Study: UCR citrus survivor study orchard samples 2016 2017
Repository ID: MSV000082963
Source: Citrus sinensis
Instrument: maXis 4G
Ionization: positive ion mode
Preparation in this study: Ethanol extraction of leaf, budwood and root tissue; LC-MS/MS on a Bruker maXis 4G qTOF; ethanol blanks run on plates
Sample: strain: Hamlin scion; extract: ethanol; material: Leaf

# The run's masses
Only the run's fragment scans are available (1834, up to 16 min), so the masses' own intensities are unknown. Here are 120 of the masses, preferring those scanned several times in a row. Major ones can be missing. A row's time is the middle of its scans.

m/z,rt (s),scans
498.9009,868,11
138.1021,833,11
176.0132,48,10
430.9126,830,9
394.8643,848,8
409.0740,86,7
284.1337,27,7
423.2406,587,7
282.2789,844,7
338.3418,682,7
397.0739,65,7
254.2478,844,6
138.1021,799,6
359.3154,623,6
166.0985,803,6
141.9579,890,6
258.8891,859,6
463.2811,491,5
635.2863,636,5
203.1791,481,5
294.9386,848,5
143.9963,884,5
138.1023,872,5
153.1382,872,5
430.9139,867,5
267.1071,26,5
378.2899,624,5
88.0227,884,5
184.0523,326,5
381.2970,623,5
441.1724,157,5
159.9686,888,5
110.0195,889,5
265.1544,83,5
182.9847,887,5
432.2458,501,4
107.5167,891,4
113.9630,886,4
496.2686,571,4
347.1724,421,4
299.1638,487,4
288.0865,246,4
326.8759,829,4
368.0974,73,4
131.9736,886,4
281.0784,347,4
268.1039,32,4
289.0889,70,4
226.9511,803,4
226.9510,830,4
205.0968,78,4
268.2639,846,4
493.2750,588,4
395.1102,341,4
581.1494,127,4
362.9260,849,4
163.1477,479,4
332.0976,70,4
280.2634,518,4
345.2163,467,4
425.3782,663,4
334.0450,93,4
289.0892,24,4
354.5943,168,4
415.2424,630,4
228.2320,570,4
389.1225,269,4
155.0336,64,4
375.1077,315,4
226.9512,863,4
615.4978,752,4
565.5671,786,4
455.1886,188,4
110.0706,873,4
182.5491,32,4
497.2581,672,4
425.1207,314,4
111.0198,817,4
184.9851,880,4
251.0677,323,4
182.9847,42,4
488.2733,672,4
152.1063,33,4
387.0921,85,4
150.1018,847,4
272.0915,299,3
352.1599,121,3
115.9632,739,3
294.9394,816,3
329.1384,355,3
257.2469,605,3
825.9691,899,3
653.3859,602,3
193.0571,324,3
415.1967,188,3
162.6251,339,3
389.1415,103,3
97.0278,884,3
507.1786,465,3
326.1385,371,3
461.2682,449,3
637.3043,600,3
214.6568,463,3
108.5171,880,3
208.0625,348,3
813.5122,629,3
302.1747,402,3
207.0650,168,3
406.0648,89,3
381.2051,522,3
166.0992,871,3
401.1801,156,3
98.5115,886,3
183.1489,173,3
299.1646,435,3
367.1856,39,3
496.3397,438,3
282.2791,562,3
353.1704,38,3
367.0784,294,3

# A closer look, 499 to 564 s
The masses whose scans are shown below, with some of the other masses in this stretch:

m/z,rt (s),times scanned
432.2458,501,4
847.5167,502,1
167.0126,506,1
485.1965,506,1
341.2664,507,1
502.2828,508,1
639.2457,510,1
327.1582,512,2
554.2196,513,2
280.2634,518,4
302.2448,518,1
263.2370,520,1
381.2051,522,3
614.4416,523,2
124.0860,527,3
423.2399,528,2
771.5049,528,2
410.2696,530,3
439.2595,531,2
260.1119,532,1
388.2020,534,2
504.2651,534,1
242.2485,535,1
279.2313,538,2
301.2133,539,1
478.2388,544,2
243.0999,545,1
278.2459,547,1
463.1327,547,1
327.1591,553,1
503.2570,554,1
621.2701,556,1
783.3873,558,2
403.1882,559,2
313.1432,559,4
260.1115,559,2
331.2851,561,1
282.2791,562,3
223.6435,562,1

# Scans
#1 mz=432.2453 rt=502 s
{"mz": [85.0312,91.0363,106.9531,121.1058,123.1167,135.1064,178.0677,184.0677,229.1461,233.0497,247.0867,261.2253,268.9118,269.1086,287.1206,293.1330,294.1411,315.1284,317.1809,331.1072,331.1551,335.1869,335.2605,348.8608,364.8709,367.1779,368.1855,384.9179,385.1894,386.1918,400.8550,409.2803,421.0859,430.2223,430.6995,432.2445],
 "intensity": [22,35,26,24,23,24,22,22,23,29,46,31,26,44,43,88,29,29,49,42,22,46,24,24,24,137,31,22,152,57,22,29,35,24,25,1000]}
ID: Small ions: 123.1167 C9H15+.

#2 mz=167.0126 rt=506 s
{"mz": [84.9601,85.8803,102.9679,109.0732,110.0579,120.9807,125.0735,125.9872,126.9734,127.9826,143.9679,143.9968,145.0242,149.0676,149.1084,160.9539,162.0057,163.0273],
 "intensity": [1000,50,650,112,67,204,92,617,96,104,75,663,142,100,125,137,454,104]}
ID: Reads as inorganic or metal-containing ion. Estimated probability 0.80.

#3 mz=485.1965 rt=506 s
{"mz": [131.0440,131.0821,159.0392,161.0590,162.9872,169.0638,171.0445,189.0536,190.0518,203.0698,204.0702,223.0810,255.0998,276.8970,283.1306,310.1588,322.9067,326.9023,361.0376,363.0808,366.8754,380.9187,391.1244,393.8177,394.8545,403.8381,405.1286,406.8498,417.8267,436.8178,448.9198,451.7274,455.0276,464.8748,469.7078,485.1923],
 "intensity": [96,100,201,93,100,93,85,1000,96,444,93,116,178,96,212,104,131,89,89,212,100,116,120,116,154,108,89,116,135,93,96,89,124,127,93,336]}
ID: The ion is C30H29O6+. This scan alone may not settle the call.

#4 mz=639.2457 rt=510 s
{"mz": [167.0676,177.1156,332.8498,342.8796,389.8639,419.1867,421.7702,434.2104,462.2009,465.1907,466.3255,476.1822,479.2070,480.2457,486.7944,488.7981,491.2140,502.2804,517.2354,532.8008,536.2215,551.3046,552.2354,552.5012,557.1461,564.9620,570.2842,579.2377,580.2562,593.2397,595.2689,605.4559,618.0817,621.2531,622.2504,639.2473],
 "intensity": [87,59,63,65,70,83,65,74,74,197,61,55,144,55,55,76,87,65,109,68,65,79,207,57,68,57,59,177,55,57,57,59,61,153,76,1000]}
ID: Neutral losses: CH2O2 to 593.2397. Tentative formulas, best first: C35H35N4O8+, score 0.10.

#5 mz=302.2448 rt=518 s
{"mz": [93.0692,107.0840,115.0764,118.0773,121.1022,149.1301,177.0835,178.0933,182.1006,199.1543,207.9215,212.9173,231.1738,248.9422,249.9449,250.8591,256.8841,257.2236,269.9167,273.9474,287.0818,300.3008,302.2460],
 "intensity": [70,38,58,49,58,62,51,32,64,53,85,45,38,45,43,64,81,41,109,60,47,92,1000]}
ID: Best ion formula, uncertain: C18H33NNaO+.

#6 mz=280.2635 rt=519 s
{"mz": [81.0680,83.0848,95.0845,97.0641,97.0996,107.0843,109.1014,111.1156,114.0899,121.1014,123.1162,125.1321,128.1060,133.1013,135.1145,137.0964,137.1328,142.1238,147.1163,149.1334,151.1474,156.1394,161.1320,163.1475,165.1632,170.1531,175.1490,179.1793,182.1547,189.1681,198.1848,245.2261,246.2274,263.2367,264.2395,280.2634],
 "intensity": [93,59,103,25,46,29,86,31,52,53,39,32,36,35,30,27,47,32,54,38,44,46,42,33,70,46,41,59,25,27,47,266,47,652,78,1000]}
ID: The ion is C18H34NO+. Estimated probability 1.00.
Annotated peaks:
- m/z 280.2634 precursor
- m/z 263.2367 C18H31O+ (NH3 lost)
- m/z 245.2261 C18H29+ (H2O + NH3 lost)
- m/z 198.1848 C12H24NO+ (C6H10 lost)
- m/z 179.1793 C13H23+ (C5H11NO lost)
- m/z 170.1531 C10H20NO+ (C8H14 lost)
- m/z 165.1632 C12H21+ (C6H13NO lost)
- m/z 163.1475 C12H19+ (C6H15NO lost)
- m/z 151.1474 C11H19+ (C7H15NO lost)
- m/z 147.1163 C11H15+
- m/z 137.1328 C10H17+ (C8H17NO lost)
- m/z 137.0964 C9H13O+ (C9H21N lost)
- m/z 133.1013 C10H13+
- m/z 128.1060 C7H14NO+ (C11H20 lost)
- m/z 125.1321 C9H17+ (C9H17NO lost)
- m/z 123.1162 C9H15+ (C9H19NO lost)
- m/z 121.1014 C9H13+ (C9H21NO lost)
- m/z 111.1156 C8H15+ (C10H19NO lost)
- m/z 109.1014 C8H13+ (C10H21NO lost)
- m/z 107.0843 C8H11+ (C10H23NO lost)
- m/z 95.0845 C7H11+ (C11H23NO lost)
- m/z 83.0848 C6H11+ (C12H23NO lost)

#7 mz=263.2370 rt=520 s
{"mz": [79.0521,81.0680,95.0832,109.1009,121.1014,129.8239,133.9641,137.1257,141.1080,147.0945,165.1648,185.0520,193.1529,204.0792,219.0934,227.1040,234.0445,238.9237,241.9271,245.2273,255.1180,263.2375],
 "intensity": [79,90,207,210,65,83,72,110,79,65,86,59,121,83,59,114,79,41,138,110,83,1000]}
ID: Best ion formula, uncertain: C18H31O+.

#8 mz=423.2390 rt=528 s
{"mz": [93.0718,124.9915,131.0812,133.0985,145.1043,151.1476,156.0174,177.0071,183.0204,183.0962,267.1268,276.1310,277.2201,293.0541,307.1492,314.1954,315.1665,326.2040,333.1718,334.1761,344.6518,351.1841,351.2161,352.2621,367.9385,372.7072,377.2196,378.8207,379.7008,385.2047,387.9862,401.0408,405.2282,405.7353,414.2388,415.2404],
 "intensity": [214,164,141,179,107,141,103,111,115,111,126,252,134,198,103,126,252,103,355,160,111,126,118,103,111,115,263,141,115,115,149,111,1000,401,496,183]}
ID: Neutral losses: H2O to 405.2282. Small ions: 151.1476 C11H19+, 131.0812 C5H11N2O2+.

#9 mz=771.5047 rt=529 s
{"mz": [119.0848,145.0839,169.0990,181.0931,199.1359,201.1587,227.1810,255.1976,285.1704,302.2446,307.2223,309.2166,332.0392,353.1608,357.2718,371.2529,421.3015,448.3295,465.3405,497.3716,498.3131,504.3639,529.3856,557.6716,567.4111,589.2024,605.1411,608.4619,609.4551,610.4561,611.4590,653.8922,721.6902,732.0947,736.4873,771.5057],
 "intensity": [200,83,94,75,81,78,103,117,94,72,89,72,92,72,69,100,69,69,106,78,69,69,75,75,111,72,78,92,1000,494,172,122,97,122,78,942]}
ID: Small ions: 119.0848 C9H11+.

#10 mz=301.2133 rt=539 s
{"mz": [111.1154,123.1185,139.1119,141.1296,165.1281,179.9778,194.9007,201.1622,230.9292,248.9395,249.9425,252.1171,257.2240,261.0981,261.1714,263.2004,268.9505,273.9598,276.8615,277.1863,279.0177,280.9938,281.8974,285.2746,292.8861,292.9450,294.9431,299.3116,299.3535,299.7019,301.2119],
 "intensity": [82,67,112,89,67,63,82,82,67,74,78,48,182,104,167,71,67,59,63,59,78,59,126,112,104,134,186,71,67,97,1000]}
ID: The ion is C18H30NaO2+. Another ion of the same compound would help confirm this.

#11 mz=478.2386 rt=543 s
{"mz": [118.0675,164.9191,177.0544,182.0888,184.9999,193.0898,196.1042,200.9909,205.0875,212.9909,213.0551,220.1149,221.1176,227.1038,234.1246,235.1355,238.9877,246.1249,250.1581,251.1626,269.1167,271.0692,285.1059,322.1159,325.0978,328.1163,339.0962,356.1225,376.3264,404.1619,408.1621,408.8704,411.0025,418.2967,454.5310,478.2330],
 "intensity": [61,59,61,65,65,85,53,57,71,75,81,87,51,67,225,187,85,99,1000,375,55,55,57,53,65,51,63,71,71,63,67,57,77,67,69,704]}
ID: Reads as siloxane background ion. This scan alone may not settle the call. Estimated probability 0.78.

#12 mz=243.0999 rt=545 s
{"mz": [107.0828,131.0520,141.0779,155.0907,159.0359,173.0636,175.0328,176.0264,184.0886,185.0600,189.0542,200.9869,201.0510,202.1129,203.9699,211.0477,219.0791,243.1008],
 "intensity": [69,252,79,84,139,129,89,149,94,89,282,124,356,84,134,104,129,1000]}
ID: The ion is C15H15O3+. This scan alone may not settle the call.

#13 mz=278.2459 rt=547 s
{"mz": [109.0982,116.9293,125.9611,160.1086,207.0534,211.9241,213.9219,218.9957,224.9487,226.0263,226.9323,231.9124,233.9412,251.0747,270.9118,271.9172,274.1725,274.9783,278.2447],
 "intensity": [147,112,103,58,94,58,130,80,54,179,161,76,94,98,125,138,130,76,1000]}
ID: Best ion formula, uncertain: C16H33NNaO+. Another ion of the same compound would help confirm this.

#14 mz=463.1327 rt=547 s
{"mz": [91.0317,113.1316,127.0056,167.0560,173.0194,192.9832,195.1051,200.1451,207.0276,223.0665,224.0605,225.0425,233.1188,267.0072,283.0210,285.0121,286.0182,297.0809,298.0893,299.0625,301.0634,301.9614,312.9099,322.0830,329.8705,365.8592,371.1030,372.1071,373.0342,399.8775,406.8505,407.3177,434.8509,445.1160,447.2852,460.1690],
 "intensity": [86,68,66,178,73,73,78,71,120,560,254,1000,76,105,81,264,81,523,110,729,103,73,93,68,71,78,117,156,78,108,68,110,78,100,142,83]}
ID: Reads as siloxane background ion. This scan alone may not settle the call. Estimated probability 0.93.

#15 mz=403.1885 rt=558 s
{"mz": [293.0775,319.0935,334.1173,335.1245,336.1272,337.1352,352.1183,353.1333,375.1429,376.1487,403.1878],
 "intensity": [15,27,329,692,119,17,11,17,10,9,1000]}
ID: Likely formula C24H28O4 ([M+Na]+, ion C24H28NaO4+). Estimated probability 0.98.
Candidates for C24H28O4 [M+Na]+, with the chance of each:
- 0.26 Ponfolin, C=CC(C)(C)Oc1c2c(c(C(C)(C)C=C)c3oc(=O)ccc13)OC(C)(C)C=C2
- 0.04 Clausarin, C=CC(C)(C)c1cc2c(O)c3c(c(C(C)(C)C=C)c2oc1=O)OC(C)(C)C=C3
- 0.70 something else
Annotated peaks:
- m/z 403.1878 precursor
- m/z 335.1245 C19H20NaO4+ (C5H8 lost)
- m/z 334.1173 C19H19NaO4+•

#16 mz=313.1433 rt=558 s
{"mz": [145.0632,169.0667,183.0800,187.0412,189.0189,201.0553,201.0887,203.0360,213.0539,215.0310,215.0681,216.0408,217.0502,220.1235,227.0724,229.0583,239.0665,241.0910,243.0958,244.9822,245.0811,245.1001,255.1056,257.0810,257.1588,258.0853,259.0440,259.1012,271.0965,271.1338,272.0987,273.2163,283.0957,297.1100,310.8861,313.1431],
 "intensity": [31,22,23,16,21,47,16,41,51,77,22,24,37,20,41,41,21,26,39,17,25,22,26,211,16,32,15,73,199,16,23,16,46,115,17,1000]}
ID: Likely formula C19H20O4 ([M+H]+, ion C19H21O4+). Estimated probability 0.86.
Annotated peaks:
- m/z 313.1431 precursor
- m/z 297.1100 C18H17O4+ (CH4 lost)
- m/z 283.0957 C17H15O4+ (C2H6 lost)
- m/z 271.0965 C16H15O4+ (C3H6 lost)
- m/z 257.0810 C15H13O4+ (C4H8 lost)
- m/z 245.0811 C14H13O4+ (C5H8 lost)
- m/z 216.0408 C12H8O4+•
- m/z 213.0539 C13H9O3+ (C6H12O lost)
- m/z 183.0800 C13H11O+ (C6H10O3 lost)

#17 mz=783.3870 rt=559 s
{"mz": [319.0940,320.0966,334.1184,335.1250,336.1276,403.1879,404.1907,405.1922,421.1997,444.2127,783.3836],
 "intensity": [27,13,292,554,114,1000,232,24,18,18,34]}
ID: Elutes with scan 15, and together they fit one molecule, C24H28O4, as [M+Na]+ there and [2M+Na]+ here. So this ion is probably C48H56NaO8+.
Annotated peaks:
- m/z 783.3836 precursor
- m/z 335.1250 C19H20NaO4+
- m/z 334.1184 C21H18O4+•

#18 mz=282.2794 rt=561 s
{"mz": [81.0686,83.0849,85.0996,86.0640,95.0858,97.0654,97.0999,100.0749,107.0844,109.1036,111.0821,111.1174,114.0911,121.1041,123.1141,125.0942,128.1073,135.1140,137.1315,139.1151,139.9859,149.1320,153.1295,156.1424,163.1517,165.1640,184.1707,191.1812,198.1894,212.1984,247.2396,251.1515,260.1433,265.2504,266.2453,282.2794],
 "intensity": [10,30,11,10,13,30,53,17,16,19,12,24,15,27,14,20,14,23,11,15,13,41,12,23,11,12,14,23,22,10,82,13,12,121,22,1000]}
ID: The ion is C18H36NO+. This scan alone may not settle the call.

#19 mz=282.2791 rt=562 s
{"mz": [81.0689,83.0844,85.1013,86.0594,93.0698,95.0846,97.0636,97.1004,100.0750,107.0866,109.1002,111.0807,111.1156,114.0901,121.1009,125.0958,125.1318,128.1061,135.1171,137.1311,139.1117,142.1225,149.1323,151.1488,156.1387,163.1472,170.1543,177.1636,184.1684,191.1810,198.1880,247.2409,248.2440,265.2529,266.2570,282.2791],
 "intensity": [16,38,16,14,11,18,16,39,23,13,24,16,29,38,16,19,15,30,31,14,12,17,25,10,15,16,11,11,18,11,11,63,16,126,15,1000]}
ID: Likely formula C18H35NO ([M+H]+, ion C18H36NO+). Estimated probability 0.87.
Annotated peaks:
- m/z 282.2791 precursor
- m/z 265.2529 C18H33O+ (NH3 lost)
- m/z 247.2409 C18H31+ (H2O + NH3 lost)
- m/z 184.1684 C11H22NO+ (C7H14 lost)
- m/z 170.1543 C10H20NO+ (C8H16 lost)
- m/z 156.1387 C9H18NO+ (C9H18 lost)
- m/z 149.1323 C11H17+
- m/z 142.1225 C8H16NO+ (C10H20 lost)
- m/z 139.1117 C9H15O+ (C9H21N lost)
- m/z 135.1171 C10H15+
- m/z 128.1061 C7H14NO+ (C11H22 lost)
- m/z 125.1318 C9H17+ (C9H19NO lost)
- m/z 125.0958 C8H13O+ (C10H23N lost)
- m/z 121.1009 C9H13+
- m/z 114.0901 C6H12NO+ (C12H24 lost)
- m/z 111.1156 C8H15+ (C10H21NO lost)
- m/z 111.0807 C7H11O+ (C11H25N lost)
- m/z 109.1002 C8H13+ (C10H23NO lost)
- m/z 100.0750 C5H10NO+ (C13H26 lost)
- m/z 97.1004 C7H13+ (C11H23NO lost)
- m/z 97.0636 C6H9O+ (C12H27N lost)
- m/z 95.0846 C7H11+ (C11H25NO lost)
- m/z 93.0698 C7H9+
- m/z 86.0594 C4H8NO+ (C14H28 lost)
- m/z 85.1013 C6H13+ (C12H23NO lost)
- m/z 83.0844 C6H11+ (C12H25NO lost)
- m/z 81.0689 C6H9+

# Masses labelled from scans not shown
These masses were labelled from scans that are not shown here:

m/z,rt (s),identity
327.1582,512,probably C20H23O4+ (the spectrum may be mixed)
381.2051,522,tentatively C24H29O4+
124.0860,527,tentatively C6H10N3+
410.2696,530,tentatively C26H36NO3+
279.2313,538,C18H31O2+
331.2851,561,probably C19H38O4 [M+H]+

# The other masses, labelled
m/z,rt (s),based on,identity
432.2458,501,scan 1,unknown
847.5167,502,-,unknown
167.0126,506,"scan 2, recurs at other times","probably an inorganic or metal-containing ion (perhaps background, or a peak's tail)"
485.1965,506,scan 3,probably C30H29O6+
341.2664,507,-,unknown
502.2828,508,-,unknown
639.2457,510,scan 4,unknown
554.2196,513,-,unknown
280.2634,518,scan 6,C18H34NO+
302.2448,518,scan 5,tentatively C18H33NNaO+
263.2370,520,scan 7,tentatively C18H31O+
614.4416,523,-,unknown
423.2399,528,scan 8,unknown
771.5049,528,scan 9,unknown
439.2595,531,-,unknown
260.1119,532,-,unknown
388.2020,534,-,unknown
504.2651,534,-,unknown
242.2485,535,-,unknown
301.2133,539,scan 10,probably C18H30NaO2+
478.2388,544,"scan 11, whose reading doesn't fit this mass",unknown
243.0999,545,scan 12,probably C15H15O3+
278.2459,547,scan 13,tentatively C16H33NNaO+
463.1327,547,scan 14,probably a siloxane background ion
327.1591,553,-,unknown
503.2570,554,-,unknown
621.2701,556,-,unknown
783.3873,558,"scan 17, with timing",probably [2M+Na]+ of the molecule that gives 403.1882 (C24H28O4)
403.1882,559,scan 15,probably C24H28O4 [M+Na]+
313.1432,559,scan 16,probably C19H20O4 [M+H]+
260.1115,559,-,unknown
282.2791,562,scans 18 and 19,probably C18H35NO [M+H]+
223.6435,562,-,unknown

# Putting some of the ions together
- At 559 s, 2 masses probably come from one molecule, C24H28O4: 403.1882 [M+Na]+ and 783.3873 [2M+Na]+.